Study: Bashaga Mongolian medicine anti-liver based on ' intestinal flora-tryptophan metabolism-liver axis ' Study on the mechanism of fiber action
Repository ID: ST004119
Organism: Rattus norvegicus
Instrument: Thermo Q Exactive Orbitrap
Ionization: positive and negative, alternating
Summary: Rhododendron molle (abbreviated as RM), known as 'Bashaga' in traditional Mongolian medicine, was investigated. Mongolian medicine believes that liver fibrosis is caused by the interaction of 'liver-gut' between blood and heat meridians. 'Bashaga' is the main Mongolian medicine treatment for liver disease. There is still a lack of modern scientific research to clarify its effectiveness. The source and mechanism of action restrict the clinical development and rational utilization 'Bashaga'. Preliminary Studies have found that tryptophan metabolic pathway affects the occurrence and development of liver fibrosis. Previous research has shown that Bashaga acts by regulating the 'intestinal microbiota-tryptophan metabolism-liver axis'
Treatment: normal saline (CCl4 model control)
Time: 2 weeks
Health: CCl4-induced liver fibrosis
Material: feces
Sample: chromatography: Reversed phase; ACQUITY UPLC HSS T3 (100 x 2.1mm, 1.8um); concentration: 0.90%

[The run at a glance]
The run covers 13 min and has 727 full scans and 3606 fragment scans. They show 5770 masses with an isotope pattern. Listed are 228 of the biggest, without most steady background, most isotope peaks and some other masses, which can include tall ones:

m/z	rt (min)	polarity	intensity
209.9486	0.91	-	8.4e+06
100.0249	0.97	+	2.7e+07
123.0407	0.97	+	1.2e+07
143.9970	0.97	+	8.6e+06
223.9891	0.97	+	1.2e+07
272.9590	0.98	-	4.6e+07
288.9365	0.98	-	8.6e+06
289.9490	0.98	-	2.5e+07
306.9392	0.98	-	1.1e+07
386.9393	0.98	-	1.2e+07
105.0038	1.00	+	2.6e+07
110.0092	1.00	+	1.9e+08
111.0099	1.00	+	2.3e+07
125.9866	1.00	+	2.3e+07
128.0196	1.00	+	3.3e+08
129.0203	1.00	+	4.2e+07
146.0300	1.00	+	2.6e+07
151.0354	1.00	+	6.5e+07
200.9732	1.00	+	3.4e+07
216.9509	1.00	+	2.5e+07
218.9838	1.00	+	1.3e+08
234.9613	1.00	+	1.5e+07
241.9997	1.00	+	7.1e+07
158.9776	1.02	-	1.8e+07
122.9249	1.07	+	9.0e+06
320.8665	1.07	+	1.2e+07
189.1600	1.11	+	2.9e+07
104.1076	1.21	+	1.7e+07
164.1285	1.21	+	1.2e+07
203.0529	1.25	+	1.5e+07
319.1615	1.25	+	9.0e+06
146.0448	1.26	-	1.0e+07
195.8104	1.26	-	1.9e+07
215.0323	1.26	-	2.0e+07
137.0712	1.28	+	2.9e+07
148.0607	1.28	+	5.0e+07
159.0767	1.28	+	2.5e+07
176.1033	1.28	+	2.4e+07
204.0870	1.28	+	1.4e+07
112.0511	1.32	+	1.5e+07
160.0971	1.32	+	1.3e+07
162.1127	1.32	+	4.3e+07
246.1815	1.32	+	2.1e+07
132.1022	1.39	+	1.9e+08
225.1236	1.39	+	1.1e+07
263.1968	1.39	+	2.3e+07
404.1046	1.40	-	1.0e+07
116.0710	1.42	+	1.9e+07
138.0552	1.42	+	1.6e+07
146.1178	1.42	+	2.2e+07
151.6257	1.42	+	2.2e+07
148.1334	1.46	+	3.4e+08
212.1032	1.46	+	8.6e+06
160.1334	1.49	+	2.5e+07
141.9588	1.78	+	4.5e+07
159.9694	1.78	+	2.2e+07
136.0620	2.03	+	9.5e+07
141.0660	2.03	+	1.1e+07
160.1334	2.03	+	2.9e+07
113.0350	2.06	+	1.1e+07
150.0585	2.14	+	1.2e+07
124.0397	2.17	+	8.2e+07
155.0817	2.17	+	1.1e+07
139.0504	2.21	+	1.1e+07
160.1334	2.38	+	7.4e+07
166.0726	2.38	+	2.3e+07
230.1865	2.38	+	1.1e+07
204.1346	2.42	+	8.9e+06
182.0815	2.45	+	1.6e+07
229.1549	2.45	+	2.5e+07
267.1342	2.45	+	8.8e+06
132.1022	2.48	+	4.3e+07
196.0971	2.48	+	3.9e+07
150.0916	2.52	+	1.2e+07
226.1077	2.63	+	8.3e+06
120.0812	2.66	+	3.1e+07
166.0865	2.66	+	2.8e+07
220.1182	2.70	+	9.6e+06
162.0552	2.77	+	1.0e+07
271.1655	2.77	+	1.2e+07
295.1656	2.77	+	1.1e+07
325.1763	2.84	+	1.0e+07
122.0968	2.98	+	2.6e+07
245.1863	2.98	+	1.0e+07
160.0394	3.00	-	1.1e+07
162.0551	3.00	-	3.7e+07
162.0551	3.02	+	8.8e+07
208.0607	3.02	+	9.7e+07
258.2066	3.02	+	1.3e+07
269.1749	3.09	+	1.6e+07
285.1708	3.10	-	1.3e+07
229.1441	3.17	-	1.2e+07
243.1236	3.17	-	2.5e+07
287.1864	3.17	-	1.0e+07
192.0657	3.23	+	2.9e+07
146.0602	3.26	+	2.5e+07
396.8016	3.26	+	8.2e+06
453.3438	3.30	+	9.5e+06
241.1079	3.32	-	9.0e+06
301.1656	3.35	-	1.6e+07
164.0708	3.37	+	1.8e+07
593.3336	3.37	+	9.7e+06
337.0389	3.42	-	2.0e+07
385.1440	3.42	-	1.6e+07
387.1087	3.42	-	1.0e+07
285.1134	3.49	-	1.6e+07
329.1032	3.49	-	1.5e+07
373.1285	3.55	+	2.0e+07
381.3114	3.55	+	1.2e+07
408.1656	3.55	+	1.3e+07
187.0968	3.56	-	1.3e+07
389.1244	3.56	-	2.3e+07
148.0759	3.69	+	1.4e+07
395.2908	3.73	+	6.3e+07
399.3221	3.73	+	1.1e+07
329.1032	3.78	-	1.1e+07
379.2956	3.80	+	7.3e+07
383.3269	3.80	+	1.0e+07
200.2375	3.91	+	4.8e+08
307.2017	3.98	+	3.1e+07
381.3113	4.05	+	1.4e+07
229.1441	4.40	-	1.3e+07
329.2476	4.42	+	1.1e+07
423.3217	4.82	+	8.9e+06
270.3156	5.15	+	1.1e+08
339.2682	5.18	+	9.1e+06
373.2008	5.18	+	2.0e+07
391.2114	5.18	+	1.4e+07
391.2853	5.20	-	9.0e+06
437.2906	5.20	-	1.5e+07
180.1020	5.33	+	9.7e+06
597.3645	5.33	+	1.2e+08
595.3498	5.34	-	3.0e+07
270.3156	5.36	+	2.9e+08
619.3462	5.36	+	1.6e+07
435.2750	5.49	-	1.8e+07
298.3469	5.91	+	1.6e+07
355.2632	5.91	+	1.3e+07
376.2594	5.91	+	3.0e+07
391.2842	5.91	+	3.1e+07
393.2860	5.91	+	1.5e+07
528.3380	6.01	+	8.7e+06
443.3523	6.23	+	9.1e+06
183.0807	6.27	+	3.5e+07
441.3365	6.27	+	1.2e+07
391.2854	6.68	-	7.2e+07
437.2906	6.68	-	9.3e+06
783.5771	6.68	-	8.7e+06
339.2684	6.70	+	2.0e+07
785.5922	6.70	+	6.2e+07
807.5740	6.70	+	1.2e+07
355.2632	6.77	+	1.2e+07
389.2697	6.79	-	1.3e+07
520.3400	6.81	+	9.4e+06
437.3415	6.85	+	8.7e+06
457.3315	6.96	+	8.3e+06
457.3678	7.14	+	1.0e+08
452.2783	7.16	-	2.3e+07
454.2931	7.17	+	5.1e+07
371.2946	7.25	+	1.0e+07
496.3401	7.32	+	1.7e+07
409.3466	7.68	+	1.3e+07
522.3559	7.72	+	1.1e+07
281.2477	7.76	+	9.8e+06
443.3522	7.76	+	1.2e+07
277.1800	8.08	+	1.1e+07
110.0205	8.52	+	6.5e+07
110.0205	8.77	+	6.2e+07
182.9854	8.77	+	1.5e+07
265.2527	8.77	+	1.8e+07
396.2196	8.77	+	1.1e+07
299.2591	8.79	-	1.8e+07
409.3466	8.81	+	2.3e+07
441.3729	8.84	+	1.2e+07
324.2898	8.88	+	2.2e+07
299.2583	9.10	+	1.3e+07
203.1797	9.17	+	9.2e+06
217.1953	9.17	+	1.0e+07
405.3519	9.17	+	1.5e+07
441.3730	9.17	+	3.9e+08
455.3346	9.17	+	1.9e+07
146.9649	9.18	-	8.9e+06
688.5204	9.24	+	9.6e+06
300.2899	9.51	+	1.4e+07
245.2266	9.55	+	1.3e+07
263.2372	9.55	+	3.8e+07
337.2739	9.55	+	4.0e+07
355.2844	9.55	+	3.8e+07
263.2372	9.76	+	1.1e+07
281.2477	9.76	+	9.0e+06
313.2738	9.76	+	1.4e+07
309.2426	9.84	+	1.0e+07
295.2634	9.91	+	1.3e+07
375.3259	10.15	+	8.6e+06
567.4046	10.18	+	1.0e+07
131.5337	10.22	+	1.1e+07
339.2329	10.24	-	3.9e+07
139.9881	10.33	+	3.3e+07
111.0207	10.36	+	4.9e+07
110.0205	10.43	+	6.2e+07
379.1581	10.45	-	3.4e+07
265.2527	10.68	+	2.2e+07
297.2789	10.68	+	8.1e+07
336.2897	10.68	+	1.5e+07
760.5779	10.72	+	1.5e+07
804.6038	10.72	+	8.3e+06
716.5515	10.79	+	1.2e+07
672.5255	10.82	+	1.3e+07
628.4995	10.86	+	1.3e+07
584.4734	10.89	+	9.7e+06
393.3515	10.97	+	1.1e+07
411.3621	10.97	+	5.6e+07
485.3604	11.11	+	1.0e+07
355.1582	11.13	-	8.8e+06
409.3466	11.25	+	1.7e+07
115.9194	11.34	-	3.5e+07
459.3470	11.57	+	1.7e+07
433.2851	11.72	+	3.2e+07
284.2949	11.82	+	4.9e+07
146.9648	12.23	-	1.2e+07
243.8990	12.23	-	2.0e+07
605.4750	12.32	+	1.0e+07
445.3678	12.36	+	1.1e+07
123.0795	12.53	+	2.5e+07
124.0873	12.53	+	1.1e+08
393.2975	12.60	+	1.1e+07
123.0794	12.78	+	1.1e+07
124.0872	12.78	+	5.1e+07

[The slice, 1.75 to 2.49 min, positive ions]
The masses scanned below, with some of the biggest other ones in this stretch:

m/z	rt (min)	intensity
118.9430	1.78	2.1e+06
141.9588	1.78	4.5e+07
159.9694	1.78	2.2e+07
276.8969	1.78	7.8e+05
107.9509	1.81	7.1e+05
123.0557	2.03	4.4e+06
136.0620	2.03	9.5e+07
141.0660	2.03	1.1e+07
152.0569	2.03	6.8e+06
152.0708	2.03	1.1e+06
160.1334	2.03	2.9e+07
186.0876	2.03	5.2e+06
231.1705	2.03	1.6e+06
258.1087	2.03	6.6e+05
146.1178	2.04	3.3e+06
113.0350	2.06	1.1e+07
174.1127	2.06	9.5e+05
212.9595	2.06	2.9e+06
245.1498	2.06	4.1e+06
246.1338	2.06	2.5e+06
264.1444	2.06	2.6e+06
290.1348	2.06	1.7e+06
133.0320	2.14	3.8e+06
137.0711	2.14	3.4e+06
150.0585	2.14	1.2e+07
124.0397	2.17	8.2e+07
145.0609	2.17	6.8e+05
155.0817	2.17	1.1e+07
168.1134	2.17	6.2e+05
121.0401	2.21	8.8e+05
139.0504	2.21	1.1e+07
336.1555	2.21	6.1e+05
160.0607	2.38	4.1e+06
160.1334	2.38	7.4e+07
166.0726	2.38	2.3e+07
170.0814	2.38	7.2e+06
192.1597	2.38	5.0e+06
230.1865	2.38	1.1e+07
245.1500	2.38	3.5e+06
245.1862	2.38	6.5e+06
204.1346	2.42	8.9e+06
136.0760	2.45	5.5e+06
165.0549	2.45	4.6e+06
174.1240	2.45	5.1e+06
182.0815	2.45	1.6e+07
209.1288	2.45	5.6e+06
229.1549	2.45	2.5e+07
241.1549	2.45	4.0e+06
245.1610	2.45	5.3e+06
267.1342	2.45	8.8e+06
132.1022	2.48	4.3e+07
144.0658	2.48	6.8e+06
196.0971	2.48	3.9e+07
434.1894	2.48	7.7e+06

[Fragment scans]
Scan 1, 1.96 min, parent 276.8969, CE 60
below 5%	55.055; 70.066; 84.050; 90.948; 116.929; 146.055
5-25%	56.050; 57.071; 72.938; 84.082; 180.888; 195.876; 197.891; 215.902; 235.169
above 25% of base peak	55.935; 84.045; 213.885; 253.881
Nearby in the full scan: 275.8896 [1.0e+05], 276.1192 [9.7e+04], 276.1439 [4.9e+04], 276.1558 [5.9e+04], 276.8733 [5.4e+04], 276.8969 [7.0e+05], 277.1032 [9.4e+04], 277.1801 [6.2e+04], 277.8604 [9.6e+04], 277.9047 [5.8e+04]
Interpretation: Reads as inorganic or metal-containing ion.

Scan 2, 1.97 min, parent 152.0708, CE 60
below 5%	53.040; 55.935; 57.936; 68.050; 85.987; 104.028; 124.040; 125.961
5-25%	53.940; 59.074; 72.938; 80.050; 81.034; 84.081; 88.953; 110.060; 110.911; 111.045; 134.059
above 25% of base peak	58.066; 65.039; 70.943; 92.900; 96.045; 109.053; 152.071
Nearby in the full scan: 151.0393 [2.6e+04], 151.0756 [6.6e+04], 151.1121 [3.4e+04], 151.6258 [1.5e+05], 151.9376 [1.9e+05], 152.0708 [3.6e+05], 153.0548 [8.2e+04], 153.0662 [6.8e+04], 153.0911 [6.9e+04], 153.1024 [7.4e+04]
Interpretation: Best ion formula, uncertain: C8H10NO2+. This scan alone may not settle the call.

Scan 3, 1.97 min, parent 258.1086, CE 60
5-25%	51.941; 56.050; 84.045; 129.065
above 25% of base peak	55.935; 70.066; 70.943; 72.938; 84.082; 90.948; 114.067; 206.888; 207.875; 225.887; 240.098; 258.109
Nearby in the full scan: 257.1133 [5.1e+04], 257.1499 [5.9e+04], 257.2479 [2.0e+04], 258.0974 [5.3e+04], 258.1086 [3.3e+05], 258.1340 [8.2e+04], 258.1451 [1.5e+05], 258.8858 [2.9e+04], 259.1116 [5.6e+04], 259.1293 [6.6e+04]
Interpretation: Fragments with one fitting formula: 114.067 C4H8N3O+, 84.082 C5H10N+, 84.045 C4H6NO+, 70.066 C4H8N+.

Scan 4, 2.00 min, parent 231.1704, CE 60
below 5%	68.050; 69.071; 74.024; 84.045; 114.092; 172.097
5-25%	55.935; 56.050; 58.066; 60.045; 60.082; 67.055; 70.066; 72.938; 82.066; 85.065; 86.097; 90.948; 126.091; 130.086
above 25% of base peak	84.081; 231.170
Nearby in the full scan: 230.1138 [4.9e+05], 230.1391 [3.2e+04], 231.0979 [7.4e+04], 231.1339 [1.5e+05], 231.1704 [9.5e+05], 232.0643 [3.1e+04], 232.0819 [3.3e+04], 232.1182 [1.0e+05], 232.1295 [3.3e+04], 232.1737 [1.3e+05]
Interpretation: Peaks explained: 130.086 C6H12NO2+, 84.081 C5H10N+, 70.066 C4H8N+, 67.055 C5H7+, 60.082 C3H10N+, 56.050 C3H6N+. [M]+ of C11H23N2O3, probably (5-acetamido-5-carboxypentyl)-trimethylazanium, CC(=O)NC(CCCC[N+](C)(C)C)C(=O)O. Class: Carboxylic acids and derivatives.
Ranked candidates for C11H23N2O3 [M]+: (5-acetamido-5-carboxypentyl)-trimethylazanium, CC(=O)NC(CCCC[N+](C)(C)C)C(=O)O 73%; not listed 27%

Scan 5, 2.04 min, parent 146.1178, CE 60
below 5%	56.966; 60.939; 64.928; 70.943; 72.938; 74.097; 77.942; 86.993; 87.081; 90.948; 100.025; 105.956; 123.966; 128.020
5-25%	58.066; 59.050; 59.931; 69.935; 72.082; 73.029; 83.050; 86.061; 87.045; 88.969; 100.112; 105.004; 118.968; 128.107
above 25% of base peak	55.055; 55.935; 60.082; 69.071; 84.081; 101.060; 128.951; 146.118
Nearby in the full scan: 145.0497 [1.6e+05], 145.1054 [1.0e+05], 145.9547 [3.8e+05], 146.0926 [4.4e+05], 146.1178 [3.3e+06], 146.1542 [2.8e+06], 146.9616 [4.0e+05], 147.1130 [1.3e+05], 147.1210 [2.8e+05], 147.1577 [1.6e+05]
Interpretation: Neutral losses: C3H9NO2 to 55.055. Assigned ions: 84.081 C5H10N+, 60.082 C3H10N+, 55.055 C4H7+. Ion formula C7H16NO2+; adduct and structure open. The spectrum may be mixed.

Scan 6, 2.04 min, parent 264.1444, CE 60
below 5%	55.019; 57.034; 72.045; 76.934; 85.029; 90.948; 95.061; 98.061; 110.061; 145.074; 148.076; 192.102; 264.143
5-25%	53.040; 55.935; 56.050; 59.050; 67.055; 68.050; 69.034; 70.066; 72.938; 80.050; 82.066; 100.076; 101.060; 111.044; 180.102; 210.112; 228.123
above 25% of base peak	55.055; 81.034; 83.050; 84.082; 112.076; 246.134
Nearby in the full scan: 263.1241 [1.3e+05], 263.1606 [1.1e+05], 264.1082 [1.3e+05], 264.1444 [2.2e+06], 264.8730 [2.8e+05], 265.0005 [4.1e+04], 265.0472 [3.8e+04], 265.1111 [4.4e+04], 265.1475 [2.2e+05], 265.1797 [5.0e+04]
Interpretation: Neutral losses: H2O to 246.134, C6H12O6 to 84.082. Assigned product ions: 112.076 C6H10NO+, 84.082 C5H10N+, 83.050 C5H7O+, 81.034 C5H5O+, 56.050 C3H6N+, 55.055 C4H7+. Ion C11H22NO6+, likely [M+H]+ of C11H21NO6; structure open.

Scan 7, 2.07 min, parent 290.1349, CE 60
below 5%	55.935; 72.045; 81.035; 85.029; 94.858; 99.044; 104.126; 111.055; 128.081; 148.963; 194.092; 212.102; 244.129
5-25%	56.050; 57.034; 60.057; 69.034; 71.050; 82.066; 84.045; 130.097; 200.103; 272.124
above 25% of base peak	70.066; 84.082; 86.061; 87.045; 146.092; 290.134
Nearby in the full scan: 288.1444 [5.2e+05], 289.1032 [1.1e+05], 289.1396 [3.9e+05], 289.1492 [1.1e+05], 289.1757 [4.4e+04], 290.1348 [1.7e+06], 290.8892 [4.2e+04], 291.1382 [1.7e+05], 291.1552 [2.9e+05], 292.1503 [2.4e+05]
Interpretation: Fragments with one fitting formula: 87.045 C4H7O2+, 86.061 C4H8NO+, 84.082 C5H10N+, 70.066 C4H8N+, 69.034 C4H5O+.

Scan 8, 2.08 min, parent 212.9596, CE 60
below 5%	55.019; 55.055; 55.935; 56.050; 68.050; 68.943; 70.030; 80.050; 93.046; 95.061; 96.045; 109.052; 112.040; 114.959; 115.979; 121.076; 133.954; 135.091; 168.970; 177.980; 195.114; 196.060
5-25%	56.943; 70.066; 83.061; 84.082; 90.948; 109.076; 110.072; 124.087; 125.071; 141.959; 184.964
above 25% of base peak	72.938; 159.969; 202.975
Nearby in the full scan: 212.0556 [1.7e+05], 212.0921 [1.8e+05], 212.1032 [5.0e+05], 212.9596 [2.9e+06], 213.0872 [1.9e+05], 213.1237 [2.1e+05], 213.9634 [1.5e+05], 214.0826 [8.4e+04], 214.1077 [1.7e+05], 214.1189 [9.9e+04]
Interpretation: Reads as inorganic or metal-containing ion.

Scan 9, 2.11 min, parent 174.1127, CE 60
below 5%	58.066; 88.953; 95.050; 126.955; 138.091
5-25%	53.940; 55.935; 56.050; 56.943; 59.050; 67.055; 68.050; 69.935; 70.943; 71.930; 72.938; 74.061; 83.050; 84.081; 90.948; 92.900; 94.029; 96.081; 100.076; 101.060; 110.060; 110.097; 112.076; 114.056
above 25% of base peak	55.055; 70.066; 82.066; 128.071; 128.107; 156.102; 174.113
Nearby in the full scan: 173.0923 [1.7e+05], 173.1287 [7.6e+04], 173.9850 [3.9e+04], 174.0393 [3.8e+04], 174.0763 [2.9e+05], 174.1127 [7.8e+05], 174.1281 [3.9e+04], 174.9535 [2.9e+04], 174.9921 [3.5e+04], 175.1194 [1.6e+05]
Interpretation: Neutral losses: H2O to 156.102, CH2O2 to 128.107, C2H6O to 128.071, CH2O2 + H2O to 110.097. Ion C8H16NO3+, likely [M+H]+ of C8H15NO3; structure open.

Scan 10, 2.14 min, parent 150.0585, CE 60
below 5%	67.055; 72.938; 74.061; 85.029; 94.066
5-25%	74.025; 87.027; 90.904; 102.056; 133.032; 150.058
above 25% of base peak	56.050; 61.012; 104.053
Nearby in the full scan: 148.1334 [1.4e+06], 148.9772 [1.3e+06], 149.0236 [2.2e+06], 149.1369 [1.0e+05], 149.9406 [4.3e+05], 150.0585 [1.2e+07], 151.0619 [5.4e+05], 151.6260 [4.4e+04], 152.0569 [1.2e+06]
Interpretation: Peaks explained: 61.012 C2H5S+, 56.050 C3H6N+. C5H11NO2S, seen as [M+H]+; assigned to Methionine, CSCCC(N)C(=O)O. Class: Carboxylic acids and derivatives.
Ranked candidates for C5H11NO2S [M+H]+: Methionine, CSCCC(N)C(=O)O 92%; not listed 8%

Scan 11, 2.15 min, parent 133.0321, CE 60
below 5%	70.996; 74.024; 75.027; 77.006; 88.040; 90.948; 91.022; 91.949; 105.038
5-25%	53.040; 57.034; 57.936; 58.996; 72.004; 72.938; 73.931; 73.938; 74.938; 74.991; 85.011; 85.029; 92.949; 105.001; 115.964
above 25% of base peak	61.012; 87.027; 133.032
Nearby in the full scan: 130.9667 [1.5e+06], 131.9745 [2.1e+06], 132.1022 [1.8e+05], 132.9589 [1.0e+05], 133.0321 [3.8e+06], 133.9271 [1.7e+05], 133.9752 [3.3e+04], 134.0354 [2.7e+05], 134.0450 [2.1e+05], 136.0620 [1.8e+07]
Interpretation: Comes out with scan 10, and together they fit one molecule, C5H11NO2S, as [M+H]+ there and [M+H-NH3]+ here. That would make the ion C5H9O2S+.
Ranked candidates for C5H8O2S [M+H]+: 3-methylsulfanyloxolan-2-one, CSC1CCOC1=O 42%; not listed 58%

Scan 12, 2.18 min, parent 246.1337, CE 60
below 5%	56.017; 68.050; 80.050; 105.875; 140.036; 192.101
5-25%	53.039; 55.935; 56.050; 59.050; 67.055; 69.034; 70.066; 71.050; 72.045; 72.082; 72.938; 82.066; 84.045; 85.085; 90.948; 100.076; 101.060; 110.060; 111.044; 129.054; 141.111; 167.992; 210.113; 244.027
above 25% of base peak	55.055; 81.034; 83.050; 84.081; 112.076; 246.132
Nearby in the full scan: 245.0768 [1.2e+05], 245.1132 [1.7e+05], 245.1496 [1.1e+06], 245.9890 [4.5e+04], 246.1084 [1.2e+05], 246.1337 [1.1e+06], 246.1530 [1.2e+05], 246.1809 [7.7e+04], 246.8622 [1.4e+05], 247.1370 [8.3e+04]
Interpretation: Appears at about the same time as scan 6, and together they fit one molecule, C11H21NO6, as [M+H]+ there and [M+H-H2O]+ here. From this scan alone: Neutral losses: C6H10O5 to 84.081. Fragments with one fitting formula: 112.076 C6H10NO+, 84.081 C5H10N+, 83.050 C5H7O+, 81.034 C5H5O+, 72.082 C4H10N+.

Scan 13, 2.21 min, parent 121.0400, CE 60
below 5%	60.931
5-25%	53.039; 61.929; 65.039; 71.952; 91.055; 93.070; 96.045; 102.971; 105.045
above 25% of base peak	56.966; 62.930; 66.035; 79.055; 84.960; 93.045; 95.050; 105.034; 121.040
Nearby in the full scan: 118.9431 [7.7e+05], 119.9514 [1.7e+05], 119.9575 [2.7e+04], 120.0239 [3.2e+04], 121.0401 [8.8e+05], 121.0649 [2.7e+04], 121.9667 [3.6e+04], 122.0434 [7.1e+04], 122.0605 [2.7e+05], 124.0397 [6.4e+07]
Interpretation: Neutral losses: CO to 93.045. [M+H-H2O]+ of C6H6N2O2, probably Urocanic acid, O=C(O)C=Cc1cnc[nH]1. Much of the strong signal is not assigned to this ion.

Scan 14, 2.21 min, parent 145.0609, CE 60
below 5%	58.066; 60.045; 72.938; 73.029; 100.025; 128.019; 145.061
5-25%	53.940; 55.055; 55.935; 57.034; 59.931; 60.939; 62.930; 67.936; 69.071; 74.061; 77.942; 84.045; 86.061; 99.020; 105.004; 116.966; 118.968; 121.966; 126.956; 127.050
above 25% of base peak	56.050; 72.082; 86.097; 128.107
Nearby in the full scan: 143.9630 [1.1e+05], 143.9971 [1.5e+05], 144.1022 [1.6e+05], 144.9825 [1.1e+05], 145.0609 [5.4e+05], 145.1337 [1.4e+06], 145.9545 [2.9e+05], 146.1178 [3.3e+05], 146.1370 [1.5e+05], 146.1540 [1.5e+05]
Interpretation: Best ion formula, uncertain: C5H9N2O3+. The call may need more than this one scan. Much of the strong signal is not assigned to this ion. The spectrum may be mixed.

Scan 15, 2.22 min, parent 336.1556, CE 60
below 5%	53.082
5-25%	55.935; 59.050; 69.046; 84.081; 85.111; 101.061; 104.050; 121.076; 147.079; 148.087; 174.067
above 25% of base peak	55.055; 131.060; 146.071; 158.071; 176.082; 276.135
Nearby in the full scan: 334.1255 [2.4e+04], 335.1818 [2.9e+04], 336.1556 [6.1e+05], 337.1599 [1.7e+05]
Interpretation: Neutral losses: C2H4O2 to 276.135. Fragments with one fitting formula: 174.067 C9H8N3O+, 104.050 C7H6N+, 84.081 C5H10N+, 59.050 C3H7O+.

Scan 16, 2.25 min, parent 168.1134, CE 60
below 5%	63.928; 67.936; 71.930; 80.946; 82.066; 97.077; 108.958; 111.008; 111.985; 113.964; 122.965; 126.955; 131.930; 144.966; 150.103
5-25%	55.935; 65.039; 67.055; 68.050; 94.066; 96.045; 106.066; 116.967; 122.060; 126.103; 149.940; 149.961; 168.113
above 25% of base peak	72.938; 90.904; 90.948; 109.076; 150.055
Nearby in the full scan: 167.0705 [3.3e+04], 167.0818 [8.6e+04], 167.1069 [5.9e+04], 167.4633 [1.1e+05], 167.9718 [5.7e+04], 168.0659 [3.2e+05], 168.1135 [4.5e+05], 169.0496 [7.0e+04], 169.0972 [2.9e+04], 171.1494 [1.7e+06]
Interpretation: Assigned ions: 109.076 C6H9N2+, 94.066 C6H8N+, 68.050 C4H6N+, 67.055 C5H7+. Ion C8H14N3O+, likely [M+H]+ of C8H13N3O; structure open. The spectrum may be mixed.

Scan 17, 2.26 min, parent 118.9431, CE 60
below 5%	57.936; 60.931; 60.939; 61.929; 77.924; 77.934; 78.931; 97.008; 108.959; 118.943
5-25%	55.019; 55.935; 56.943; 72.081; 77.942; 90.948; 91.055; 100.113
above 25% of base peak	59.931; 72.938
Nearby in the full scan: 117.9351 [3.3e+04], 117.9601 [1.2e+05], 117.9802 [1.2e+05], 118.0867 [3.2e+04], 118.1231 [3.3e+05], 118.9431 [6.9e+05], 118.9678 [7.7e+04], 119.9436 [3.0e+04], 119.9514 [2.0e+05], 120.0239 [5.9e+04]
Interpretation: Reads as inorganic or metal-containing ion.

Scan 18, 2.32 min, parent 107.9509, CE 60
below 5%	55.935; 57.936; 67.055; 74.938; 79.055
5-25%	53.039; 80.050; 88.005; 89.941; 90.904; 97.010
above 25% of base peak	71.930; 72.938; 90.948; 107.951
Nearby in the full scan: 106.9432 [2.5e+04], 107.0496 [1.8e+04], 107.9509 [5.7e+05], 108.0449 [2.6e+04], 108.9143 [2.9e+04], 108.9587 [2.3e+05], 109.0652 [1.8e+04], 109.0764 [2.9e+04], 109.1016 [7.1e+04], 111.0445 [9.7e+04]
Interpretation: Reads as inorganic or metal-containing ion.

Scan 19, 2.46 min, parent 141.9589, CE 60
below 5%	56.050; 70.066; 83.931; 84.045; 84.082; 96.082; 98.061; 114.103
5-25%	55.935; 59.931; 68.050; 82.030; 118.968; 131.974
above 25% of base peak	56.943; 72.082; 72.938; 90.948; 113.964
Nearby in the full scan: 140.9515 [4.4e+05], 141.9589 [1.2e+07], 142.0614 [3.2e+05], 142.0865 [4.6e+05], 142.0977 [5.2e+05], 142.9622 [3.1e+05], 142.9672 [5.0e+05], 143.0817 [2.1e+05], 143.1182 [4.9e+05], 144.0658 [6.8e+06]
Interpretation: Reads as inorganic or metal-containing ion.

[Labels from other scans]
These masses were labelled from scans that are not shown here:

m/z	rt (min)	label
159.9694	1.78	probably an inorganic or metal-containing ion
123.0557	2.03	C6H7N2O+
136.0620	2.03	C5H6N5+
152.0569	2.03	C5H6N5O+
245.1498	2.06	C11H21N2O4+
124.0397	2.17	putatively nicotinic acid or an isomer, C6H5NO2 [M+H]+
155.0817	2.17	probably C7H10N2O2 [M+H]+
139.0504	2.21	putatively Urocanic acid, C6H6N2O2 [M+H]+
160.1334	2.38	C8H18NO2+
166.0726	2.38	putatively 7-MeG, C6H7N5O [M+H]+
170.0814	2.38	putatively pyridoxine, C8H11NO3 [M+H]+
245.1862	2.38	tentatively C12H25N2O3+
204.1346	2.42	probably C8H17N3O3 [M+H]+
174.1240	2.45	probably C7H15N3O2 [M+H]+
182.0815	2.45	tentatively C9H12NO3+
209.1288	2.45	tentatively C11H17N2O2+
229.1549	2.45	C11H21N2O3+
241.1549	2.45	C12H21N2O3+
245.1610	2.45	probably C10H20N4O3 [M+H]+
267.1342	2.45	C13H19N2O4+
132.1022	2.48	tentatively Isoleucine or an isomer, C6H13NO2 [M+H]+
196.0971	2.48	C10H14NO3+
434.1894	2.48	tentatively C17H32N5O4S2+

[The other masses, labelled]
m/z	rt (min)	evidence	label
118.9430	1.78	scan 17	probably an inorganic or metal-containing ion
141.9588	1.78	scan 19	probably an inorganic or metal-containing ion
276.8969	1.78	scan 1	probably an inorganic or metal-containing ion
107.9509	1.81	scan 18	probably an inorganic or metal-containing ion
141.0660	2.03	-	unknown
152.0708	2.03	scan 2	tentatively C8H10NO2+
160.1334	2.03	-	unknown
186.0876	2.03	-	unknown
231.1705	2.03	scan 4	likely (5-acetamido-5-carboxypentyl)-trimethylazanium, C11H23N2O3 [M]+
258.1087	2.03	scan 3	unknown
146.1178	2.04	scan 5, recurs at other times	C7H16NO2+ (the spectrum may be mixed) (perhaps background, or a peak's tail)
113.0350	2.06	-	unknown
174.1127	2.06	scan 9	probably C8H15NO3 [M+H]+
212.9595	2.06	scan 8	probably an inorganic or metal-containing ion
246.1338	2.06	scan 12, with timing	probably [M+H-H2O]+ of the molecule that gives 264.1444 (C11H21NO6)
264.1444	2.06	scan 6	probably C11H21NO6 [M+H]+
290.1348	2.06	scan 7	unknown
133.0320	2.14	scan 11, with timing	probably [M+H-NH3]+ of the molecule that gives 150.0585 (Methionine)
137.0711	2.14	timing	probably [M+H-H2O]+ of the molecule that gives 155.0817 (C7H10N2O2)
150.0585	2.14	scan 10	Methionine, C5H11NO2S [M+H]+
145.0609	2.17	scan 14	tentatively C5H9N2O3+ (the spectrum may be mixed)
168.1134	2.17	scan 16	probably C8H13N3O [M+H]+ (the spectrum may be mixed)
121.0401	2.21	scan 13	likely Urocanic acid, C6H6N2O2 [M+H-H2O]+ (the spectrum may be mixed)
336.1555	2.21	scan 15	unknown
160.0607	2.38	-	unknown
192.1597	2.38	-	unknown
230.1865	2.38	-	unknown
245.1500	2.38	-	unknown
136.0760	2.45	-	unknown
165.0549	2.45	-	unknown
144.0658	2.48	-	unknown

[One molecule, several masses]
- At 2.06 min, 2 masses probably come from one molecule, C11H21NO6: 264.1444 [M+H]+ and 246.1338 [M+H-H2O]+.
- At 2.14 min, 2 masses probably come from one molecule, Methionine (C5H11NO2S): 150.0585 [M+H]+ and 133.0320 [M+H-NH3]+.
- At 2.17 min, 2 masses probably come from one molecule, C7H10N2O2: 155.0817 [M+H]+ and 137.0711 [M+H-H2O]+.